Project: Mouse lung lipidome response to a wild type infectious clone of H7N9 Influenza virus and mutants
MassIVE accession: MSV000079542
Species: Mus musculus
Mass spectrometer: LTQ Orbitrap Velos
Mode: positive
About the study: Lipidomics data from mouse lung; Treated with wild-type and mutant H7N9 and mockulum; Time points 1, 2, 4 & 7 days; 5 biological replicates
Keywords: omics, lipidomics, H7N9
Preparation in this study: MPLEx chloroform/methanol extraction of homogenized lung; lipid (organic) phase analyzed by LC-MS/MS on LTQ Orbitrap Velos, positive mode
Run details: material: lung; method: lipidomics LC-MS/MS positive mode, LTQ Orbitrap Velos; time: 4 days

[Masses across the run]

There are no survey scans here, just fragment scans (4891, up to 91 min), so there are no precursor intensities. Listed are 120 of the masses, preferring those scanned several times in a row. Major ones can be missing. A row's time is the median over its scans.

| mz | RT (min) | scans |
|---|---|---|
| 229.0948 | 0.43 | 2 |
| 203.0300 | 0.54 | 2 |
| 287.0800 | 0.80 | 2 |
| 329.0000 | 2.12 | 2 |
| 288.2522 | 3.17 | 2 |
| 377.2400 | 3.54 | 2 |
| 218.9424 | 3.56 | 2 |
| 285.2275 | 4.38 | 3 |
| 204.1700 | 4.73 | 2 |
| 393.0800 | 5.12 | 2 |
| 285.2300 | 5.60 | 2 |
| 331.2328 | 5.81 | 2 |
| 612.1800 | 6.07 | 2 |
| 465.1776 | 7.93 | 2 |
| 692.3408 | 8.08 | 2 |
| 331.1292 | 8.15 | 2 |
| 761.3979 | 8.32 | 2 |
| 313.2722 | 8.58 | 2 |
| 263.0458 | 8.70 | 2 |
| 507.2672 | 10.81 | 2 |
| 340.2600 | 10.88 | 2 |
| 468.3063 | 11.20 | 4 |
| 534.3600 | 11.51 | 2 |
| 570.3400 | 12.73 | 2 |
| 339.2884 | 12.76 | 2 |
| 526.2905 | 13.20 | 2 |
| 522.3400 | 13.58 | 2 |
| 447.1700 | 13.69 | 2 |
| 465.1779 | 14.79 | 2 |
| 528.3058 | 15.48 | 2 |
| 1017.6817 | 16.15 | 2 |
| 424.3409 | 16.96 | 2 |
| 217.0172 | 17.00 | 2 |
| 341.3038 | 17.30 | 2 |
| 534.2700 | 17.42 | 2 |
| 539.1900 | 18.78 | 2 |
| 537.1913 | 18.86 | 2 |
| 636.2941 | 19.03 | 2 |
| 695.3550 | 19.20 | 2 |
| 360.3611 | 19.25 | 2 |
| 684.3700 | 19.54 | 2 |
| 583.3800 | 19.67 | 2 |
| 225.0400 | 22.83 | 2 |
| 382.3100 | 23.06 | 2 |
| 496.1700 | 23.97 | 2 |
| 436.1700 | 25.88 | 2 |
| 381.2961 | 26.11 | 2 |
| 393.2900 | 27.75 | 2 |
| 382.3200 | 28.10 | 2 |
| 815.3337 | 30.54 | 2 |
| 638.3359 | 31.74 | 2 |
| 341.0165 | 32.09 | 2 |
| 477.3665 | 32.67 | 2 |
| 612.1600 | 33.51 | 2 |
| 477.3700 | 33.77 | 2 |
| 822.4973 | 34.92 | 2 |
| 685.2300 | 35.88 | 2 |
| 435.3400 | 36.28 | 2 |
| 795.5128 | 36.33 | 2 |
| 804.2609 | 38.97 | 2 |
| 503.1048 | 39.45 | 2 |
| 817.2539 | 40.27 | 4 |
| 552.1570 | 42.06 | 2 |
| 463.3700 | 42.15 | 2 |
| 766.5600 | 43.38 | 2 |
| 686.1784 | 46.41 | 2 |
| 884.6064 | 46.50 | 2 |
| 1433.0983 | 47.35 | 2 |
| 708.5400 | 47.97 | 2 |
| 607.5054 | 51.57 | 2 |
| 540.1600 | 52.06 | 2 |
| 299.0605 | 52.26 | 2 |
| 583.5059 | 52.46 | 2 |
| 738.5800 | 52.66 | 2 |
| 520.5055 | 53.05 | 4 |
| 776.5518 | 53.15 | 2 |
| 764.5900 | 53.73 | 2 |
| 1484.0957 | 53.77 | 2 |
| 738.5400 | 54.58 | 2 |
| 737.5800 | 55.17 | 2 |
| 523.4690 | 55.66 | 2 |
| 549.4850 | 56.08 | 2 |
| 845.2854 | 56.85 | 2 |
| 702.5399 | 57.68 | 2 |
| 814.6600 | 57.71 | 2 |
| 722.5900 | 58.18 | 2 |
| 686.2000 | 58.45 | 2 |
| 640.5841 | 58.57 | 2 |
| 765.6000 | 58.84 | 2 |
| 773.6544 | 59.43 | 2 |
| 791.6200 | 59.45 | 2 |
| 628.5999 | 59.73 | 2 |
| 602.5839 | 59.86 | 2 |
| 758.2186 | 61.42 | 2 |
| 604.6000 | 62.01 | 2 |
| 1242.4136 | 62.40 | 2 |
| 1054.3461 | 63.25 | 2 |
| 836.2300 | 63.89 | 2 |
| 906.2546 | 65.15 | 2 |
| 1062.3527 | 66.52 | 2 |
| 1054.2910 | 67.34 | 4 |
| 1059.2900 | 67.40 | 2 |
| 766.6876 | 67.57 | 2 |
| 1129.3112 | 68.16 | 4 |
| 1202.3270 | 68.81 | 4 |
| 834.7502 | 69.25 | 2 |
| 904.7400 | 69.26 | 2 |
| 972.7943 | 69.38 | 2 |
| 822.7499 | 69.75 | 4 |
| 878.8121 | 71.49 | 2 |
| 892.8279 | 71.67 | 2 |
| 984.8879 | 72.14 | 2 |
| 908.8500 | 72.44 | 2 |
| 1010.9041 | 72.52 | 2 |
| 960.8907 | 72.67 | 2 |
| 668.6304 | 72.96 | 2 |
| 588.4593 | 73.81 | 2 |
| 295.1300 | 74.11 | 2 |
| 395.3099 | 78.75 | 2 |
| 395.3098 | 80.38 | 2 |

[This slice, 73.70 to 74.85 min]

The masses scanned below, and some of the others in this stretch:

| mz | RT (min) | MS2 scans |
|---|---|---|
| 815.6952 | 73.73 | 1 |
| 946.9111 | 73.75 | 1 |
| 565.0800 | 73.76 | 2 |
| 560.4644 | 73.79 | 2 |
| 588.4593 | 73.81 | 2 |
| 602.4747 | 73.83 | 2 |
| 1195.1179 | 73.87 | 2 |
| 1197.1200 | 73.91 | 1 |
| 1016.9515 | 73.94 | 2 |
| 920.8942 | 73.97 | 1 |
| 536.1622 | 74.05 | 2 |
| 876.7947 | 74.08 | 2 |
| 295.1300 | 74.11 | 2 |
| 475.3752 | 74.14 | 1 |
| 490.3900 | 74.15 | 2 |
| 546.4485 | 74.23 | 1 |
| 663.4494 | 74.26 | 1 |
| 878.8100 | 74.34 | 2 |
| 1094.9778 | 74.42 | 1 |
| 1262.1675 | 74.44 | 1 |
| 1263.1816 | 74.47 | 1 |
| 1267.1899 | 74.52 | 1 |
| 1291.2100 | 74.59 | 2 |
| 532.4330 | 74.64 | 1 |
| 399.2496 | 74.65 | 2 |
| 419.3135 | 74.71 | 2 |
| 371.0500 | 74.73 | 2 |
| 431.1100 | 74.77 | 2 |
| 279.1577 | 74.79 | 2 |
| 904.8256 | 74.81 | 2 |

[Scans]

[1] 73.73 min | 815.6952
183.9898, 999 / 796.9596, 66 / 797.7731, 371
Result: Best ion formula, uncertain: C47H96N2O6P+.

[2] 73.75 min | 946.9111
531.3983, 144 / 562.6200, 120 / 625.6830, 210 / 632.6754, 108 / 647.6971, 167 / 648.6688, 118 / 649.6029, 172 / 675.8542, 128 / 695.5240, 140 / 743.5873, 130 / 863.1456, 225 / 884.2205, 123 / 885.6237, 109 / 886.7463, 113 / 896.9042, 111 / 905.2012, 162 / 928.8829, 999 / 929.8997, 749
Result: Best ion formula, uncertain: C61H120NO5+.

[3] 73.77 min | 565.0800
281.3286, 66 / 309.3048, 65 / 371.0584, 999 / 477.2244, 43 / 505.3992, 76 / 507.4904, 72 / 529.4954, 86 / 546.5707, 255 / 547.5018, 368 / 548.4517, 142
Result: Best ion formula, uncertain: C16H27N2O16P2+.

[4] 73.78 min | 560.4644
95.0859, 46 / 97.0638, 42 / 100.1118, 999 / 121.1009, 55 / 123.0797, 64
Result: Ion formula C35H62NO4+; adduct and structure open.
Peak formulas, by exact mass:
- 123.0797 C8H11O+
- 121.1009 C9H13+
- 100.1118 C6H14N+
- 97.0638 C6H9O+
- 95.0859 C7H11+

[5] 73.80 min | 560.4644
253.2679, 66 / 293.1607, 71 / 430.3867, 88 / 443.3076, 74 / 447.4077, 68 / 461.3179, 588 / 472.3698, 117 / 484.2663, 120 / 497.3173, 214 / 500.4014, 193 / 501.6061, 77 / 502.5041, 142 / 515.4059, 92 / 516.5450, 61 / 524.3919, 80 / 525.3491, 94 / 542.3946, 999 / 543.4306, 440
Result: Ion formula C35H62NO4+; adduct and structure open. This scan alone may not settle the call. Some main peaks are unassigned, so the spectrum may be mixed.

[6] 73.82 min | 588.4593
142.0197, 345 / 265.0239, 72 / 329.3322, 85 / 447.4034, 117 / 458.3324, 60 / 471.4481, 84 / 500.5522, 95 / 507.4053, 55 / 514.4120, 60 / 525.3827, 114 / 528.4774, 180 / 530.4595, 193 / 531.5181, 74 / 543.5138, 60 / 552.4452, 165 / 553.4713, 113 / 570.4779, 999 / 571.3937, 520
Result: Best ion formula, uncertain: C36H62NO5+. This scan alone may not settle the call.

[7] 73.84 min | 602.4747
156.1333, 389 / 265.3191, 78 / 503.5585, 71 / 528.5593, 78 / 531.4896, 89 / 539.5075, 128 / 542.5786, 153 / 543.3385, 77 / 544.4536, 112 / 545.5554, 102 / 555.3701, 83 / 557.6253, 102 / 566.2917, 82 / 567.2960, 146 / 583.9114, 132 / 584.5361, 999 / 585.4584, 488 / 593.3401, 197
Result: Best ion formula, uncertain: C37H64NO5+. This scan alone may not settle the call. Some main peaks are unassigned, so the spectrum may be mixed.

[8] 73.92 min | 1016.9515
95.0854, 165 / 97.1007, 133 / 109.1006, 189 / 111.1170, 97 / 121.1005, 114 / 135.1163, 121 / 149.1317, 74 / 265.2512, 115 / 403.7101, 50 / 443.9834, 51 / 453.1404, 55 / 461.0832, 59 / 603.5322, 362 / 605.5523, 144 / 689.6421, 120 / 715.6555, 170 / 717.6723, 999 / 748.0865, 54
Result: [M+NH4]+ of TG 62:2, C65H122O6 (rule-based lipid annotation). Only the total of carbons and double bonds is known.
Peak formulas, by exact mass:
- 717.6723 C47H89O4+
- 715.6555 C47H87O4+
- 689.6421 C45H85O4+
- 603.5322 C39H71O4+
- 265.2512 C18H33O+
- 149.1317 C11H17+
- 135.1163 C10H15+
- 121.1005 C9H13+
- 111.1170 C8H15+
- 109.1006 C8H13+
- 97.1007 C7H13+
- 95.0854 C7H11+

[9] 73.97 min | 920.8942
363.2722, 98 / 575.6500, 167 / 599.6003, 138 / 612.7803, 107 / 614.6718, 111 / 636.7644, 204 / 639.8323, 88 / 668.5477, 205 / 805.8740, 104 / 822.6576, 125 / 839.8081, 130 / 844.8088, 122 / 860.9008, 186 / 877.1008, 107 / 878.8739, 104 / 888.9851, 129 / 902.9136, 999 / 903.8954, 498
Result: Best ion formula, uncertain: C59H118NO5+.

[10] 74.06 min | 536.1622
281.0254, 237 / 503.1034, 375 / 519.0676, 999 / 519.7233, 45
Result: Likely siloxane background ion. This scan alone may not settle the call.

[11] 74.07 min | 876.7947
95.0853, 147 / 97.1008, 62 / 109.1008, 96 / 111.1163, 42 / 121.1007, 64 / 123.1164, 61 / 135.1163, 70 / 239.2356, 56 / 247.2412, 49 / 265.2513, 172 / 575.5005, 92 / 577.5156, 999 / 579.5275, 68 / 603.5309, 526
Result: [M+NH4]+ of TG 52:2, C55H102O6 (rule-based lipid annotation). Only the total of carbons and double bonds is known.
Peak formulas, by exact mass:
- 603.5309 C39H71O4+
- 577.5156 C37H69O4+
- 575.5005 C37H67O4+
- 265.2513 C18H33O+
- 247.2412 C18H31+
- 239.2356 C16H31O+
- 135.1163 C10H15+
- 123.1164 C9H15+
- 121.1007 C9H13+
- 111.1163 C8H15+
- 109.1008 C8H13+
- 97.1008 C7H13+
- 95.0853 C7H11+

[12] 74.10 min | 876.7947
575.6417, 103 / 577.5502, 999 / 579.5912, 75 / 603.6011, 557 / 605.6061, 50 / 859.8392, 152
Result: Best ion formula, uncertain: C55H106NO6+.

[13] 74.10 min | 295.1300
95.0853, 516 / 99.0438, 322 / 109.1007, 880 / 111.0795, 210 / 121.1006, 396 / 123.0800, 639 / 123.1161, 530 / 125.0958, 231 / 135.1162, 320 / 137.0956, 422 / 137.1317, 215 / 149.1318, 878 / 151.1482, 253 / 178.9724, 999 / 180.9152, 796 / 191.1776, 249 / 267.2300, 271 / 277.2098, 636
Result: Low-mass fragments fit 151.1482 C11H19+, 149.1318 C11H17+, 137.1317 C10H17+, 137.0956 C9H13O+, 135.1162 C10H15+, 125.0958 C8H13O+, 123.1161 C9H15+, 123.0800 C8H11O+, 121.1006 C9H13+, 109.1007 C8H13+, 99.0438 C5H7O2+, 95.0853 C7H11+.

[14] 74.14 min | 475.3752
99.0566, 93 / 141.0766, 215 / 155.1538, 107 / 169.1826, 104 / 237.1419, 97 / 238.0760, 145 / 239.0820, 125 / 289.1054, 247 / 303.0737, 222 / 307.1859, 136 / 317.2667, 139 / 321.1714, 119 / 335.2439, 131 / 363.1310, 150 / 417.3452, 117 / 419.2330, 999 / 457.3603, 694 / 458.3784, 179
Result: Low-mass fragments fit 155.1538 C9H19N2+, 141.0766 C5H9N4O+.

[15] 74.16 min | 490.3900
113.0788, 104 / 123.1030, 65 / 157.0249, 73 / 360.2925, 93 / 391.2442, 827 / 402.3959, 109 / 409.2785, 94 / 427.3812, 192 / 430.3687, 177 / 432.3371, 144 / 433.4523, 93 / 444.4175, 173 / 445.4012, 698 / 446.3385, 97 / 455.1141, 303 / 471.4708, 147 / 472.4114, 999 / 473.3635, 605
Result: Neutral losses: NH3 to 473.3635, C2H4O2 to 430.3687.

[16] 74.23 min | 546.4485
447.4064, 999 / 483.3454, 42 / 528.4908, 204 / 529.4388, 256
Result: Best ion formula, uncertain: C34H60NO4+. This scan alone may not settle the call.
Peak formulas, by exact mass:
- 447.4064 C29H53NO2+•

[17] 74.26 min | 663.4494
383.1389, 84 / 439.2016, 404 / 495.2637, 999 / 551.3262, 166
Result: [M+H]+ of Tris(2,4-di-tert-butylphenyl)phosphate (C42H63O4P); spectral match. CC(C)(C)c1ccc(OP(=O)(Oc2ccc(C(C)(C)C)cc2C(C)(C)C)Oc2ccc(C(C)(C)C)cc2C(C)(C)C)c(C(C)(C)C)c1 Stereochemistry is not determined.
Peak formulas, by exact mass:
- 551.3262 C34H48O4P+
- 495.2637 C30H40O4P+
- 439.2016 C26H32O4P+
- 383.1389 C22H24O4P+

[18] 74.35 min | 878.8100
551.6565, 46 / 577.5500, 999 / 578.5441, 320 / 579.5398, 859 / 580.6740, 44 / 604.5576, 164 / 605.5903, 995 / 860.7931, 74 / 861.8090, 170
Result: Best ion formula, uncertain: C55H108NO6+. This scan alone may not settle the call.

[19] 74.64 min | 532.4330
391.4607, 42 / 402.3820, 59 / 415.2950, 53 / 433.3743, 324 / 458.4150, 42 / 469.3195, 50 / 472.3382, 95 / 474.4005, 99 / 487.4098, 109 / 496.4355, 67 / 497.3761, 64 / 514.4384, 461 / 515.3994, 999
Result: Best ion formula, uncertain: C33H58NO4+.

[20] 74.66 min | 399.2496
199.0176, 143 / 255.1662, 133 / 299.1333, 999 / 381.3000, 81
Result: Ion formula C18H40O7P+; adduct and structure open. This scan alone may not settle the call. Some main peaks are unassigned, so the spectrum may be mixed.

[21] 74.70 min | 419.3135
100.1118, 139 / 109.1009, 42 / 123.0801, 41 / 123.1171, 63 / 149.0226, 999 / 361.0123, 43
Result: C26H43O4+; most likely C26H42O4 as [M+H]+. No structure assigned.
Peak formulas, by exact mass:
- 149.0226 C8H5O3+
- 123.1171 C9H15+
- 123.0801 C8H11O+
- 109.1009 C8H13+

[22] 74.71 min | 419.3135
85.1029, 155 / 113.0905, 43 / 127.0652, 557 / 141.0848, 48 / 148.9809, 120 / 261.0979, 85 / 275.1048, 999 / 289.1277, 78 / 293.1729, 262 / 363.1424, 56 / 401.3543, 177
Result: Ion formula C26H43O4+; adduct and structure open. This scan alone may not settle the call. Some main peaks are unassigned, so the spectrum may be mixed.

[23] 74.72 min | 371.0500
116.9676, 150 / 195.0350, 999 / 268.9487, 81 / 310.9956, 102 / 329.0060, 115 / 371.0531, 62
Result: Formula candidates: C15H16FN2O4S2+ 0.33.

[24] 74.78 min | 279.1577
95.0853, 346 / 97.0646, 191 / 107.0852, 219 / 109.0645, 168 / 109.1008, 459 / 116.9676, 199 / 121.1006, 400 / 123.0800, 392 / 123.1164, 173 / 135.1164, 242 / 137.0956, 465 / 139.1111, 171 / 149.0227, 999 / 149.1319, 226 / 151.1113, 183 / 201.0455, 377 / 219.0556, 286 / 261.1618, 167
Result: C16H23O4+; most likely C16H22O4 as [M+H]+. No structure assigned.
Peak formulas, by exact mass:
- 151.1113 C10H15O+
- 149.1319 C11H17+
- 149.0227 C8H5O3+
- 139.1111 C9H15O+
- 137.0956 C9H13O+
- 135.1164 C10H15+
- 123.1164 C9H15+
- 123.0800 C8H11O+
- 121.1006 C9H13+
- 109.1008 C8H13+
- 109.0645 C7H9O+
- 107.0852 C8H11+
- 97.0646 C6H9O+
- 95.0853 C7H11+
Possible structures for C16H22O4 [M+H]+ (probability):
- Dibutyl phthalate, CCCCOC(=O)c1ccccc1C(=O)OCCCC (0.12)
- Diisobutyl phthalate, CC(C)COC(=O)c1ccccc1C(=O)OCC(C)C (0.04)
- something else (0.84)

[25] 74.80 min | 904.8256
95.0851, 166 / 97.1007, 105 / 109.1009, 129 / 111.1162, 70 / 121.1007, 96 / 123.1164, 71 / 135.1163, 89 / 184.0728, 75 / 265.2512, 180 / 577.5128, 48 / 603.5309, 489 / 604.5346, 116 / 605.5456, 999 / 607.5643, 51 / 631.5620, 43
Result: triacylglycerol; TG 54:2; C57H106O6; [M+NH4]+. Only the total of carbons and double bonds is known.
Peak formulas, by exact mass:
- 631.5620 C41H75O4+
- 607.5643 C39H75O4+
- 605.5456 C39H73O4+
- 603.5309 C39H71O4+
- 265.2512 C18H33O+
- 135.1163 C10H15+
- 123.1164 C9H15+
- 121.1007 C9H13+
- 111.1162 C8H15+
- 109.1009 C8H13+
- 97.1007 C7H13+
- 95.0851 C7H11+

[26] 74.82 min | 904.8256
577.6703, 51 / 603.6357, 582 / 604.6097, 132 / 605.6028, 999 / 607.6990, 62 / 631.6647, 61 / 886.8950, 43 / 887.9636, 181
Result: Ion formula C57H110NO6+; adduct and structure open. This scan alone may not settle the call.

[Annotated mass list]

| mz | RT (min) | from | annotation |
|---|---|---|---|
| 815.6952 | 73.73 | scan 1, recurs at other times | tentatively C47H96N2O6P+ (perhaps background, or a peak's tail) |
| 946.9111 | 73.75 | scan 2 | tentatively C61H120NO5+ |
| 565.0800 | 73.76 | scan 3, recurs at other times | tentatively C16H27N2O16P2+ (perhaps background, or a peak's tail) |
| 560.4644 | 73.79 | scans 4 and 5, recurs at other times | C35H62NO4+ (perhaps background, or a peak's tail) |
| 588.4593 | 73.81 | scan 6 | tentatively C36H62NO5+ |
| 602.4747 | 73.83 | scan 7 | tentatively C37H64NO5+ (the spectrum may be mixed) |
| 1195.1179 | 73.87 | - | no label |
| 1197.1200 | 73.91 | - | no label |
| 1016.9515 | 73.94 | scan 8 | TG 62:2, C65H122O6 [M+NH4]+ |
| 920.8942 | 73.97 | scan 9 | tentatively C59H118NO5+ |
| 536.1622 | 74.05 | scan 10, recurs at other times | probably a siloxane background ion (perhaps background, or a peak's tail) |
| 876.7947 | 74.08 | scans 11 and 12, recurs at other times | TG 52:2, C55H102O6 [M+NH4]+ (perhaps background, or a peak's tail) |
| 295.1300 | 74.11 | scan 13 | no label |
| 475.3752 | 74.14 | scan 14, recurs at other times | no label (perhaps background, or a peak's tail) |
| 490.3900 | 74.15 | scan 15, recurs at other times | no label (perhaps background, or a peak's tail) |
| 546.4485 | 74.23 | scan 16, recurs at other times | tentatively C34H60NO4+ (perhaps background, or a peak's tail) |
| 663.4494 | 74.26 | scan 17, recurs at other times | putatively Tris(2,4-di-tert-butylphenyl)phosphate, C42H63O4P [M+H]+, usually a lab contaminant (perhaps background, or a peak's tail) |
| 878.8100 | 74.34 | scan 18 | tentatively C55H108NO6+ |
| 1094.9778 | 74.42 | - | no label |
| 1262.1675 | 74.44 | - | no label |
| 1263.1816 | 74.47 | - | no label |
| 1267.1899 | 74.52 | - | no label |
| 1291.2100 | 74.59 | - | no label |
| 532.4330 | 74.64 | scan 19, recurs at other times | tentatively C33H58NO4+ (perhaps background, or a peak's tail) |
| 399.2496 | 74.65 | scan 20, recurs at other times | probably C18H40O7P+ (the spectrum may be mixed) (perhaps background, or a peak's tail) |
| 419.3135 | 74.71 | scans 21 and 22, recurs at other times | probably C26H42O4 [M+H]+ (perhaps background, or a peak's tail) |
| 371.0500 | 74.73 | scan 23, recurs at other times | no label (perhaps background, or a peak's tail) |
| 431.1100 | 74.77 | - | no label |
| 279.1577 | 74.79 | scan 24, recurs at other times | probably C16H22O4 [M+H]+ (perhaps background, or a peak's tail) |
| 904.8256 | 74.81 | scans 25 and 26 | TG 54:2, C57H106O6 [M+NH4]+ |